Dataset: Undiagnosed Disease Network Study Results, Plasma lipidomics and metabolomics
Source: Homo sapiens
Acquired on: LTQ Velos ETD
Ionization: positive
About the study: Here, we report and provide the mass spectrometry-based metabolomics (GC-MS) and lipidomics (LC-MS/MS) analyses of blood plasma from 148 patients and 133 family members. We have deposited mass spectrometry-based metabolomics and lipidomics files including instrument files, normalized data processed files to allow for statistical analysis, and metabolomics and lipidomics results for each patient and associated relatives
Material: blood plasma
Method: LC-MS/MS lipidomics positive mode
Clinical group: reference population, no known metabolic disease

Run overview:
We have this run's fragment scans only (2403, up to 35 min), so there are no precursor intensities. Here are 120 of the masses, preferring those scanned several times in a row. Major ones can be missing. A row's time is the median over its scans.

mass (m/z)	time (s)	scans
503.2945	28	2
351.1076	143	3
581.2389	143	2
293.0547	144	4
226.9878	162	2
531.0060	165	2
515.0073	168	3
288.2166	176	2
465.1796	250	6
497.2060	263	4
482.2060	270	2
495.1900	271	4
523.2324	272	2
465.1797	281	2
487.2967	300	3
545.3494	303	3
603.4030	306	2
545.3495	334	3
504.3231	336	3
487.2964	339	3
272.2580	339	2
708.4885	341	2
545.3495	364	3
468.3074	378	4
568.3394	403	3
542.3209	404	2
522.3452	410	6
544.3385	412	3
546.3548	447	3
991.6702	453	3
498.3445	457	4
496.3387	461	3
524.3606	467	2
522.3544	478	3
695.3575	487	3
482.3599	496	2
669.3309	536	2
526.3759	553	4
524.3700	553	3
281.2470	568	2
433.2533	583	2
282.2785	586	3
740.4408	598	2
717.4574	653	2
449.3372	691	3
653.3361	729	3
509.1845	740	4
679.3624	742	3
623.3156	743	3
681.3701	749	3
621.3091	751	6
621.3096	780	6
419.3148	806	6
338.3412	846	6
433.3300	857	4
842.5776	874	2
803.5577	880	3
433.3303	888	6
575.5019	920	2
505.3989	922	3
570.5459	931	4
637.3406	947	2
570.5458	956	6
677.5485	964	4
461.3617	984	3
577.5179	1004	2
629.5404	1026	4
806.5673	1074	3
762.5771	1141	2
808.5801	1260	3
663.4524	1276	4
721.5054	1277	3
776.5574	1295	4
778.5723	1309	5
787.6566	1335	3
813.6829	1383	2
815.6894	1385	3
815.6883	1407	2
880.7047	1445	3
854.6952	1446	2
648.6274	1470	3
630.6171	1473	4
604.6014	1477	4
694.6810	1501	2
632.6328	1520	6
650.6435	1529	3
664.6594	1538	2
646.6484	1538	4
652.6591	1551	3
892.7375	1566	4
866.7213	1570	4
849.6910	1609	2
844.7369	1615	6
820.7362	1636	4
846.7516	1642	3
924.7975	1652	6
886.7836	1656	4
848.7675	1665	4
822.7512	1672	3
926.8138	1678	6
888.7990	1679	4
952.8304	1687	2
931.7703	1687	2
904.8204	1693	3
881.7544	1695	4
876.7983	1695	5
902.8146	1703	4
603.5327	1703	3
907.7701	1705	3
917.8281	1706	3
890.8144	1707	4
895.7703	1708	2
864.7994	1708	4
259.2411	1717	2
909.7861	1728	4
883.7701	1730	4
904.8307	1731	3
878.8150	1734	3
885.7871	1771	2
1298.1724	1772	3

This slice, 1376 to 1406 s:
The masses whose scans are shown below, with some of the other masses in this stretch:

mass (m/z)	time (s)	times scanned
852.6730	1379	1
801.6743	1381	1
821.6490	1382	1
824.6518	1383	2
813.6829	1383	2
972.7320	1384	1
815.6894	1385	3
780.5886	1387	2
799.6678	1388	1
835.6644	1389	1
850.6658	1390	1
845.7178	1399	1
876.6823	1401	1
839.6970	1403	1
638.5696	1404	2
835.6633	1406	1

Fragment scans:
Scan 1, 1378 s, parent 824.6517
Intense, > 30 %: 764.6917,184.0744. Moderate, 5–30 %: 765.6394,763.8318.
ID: [M+H]+ of PC O-40:4, C48H90NO7P (rule-based lipid annotation). Only the total of carbons and double bonds is known.
Peak assignments:
- 765.6394 = C46H88NO5P+•

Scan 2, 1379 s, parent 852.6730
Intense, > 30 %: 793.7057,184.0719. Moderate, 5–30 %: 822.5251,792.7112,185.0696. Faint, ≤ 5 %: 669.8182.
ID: A weak lead: PC 42:3, C50H94NO8P, [M+H-H2O]+. What was isolated is the M+2 isotope of that ion. Estimated probability 0.65.

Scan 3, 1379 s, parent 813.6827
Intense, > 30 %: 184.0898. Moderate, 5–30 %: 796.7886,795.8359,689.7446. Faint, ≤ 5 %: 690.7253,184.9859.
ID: Best ion formula, uncertain: C47H94N2O6P+. This scan alone may not settle the call.

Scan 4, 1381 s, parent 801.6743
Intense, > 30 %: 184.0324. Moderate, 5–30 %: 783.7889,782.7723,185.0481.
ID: Best ion formula, uncertain: C46H92N2O6P+. What was isolated is the M+2 isotope of that ion.

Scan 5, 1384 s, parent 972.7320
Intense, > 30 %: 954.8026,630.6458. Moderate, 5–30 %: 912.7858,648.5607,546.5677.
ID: Best ion formula, uncertain: C54H102NO13+. This scan alone may not settle the call.

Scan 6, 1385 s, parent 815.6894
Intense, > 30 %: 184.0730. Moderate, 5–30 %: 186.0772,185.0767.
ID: Likely the lipid SM 42:2;O2 (C47H93N2O6P, [M+H]+). What was isolated is the M+2 isotope of that ion. Estimated probability 0.76.

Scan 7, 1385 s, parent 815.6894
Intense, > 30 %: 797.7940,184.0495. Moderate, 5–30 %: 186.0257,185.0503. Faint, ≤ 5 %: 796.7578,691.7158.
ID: A weak lead: SM 42:2;O2, C47H93N2O6P, [M+H]+. What was isolated is the M+2 isotope of that ion. Estimated probability 0.57.

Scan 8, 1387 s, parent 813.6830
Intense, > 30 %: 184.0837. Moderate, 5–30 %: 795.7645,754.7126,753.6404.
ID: Likely the lipid SM 42:2;O2 (C47H93N2O6P, [M+H]+). This scan alone may not settle the call. Estimated probability 0.78.
Peak assignments:
- 184.0837 = C8H12N2O3+•

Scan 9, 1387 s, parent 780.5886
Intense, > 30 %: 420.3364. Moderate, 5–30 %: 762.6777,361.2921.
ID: Ion formula C45H83NO7P+; adduct and structure open. Estimated probability 0.95. Likely class: Glycerophospholipids. This scan alone may not settle the call.

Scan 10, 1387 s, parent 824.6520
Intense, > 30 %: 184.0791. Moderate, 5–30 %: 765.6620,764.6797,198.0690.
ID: Best ion formula, uncertain: C48H91NO7P+. This scan alone may not settle the call. Some main peaks are unassigned, so the spectrum may be mixed.

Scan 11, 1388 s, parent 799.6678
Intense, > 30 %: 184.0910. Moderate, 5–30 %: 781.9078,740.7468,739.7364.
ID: Ion formula C46H92N2O6P+; adduct and structure open. This scan alone may not settle the call. Some main peaks are unassigned, so the spectrum may be mixed.

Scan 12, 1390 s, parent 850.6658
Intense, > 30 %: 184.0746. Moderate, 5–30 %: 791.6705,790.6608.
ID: Likely the lipid PC O-42:5 (C50H92NO7P, [M+H]+). Estimated probability 0.81.
Peak assignments:
- 790.6608 = C49H91O5P+•
- 184.0746 = C12H10NO+

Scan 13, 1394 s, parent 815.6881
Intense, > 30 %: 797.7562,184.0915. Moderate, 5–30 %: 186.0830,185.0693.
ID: Best ion formula, uncertain: C47H94N2O6P+. What was isolated is the M+2 isotope of that ion.

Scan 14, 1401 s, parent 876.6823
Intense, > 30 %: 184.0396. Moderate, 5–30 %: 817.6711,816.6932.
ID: Likely the lipid PC O-44:6 (C52H94NO7P, [M+H]+). This scan alone may not settle the call. Estimated probability 0.73.
Peak assignments:
- 817.6711 = C50H92NO5P+•
- 184.0396 = C11H6NO2+

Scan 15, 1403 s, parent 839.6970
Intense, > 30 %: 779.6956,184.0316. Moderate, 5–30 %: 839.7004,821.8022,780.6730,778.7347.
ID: Likely formula C49H95N2O6P ([M+H]+, ion C49H96N2O6P+). This scan alone may not settle the call. Estimated probability 0.86.

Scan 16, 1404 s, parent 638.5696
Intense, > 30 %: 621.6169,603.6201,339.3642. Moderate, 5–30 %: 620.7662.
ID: Best ion formula, uncertain: C39H76NO5+. This scan alone may not settle the call. Some main peaks are unassigned, so the spectrum may be mixed.

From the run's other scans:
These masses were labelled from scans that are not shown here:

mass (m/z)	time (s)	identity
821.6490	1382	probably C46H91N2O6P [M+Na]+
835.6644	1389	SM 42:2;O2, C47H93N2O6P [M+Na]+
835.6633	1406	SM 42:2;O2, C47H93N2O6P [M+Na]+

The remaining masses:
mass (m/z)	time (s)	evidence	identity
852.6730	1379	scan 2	perhaps an isotope peak of C50H93NO7P+
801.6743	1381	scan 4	perhaps an isotope peak of C46H92N2O6P+
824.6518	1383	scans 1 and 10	PC O-40:4, C48H90NO7P [M+H]+
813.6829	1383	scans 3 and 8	likely SM 42:2;O2, C47H93N2O6P [M+H]+
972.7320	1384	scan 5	tentatively C54H102NO13+
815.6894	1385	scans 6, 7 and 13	perhaps an isotope peak of C47H94N2O6P+
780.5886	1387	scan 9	probably C45H83NO7P+
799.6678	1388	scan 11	probably C46H92N2O6P+ (the spectrum may be mixed)
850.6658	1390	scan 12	likely PC O-42:5, C50H92NO7P [M+H]+
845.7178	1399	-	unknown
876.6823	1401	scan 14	likely PC O-44:6, C52H94NO7P [M+H]+
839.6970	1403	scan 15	probably C49H95N2O6P [M+H]+
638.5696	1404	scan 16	tentatively C39H76NO5+ (the spectrum may be mixed)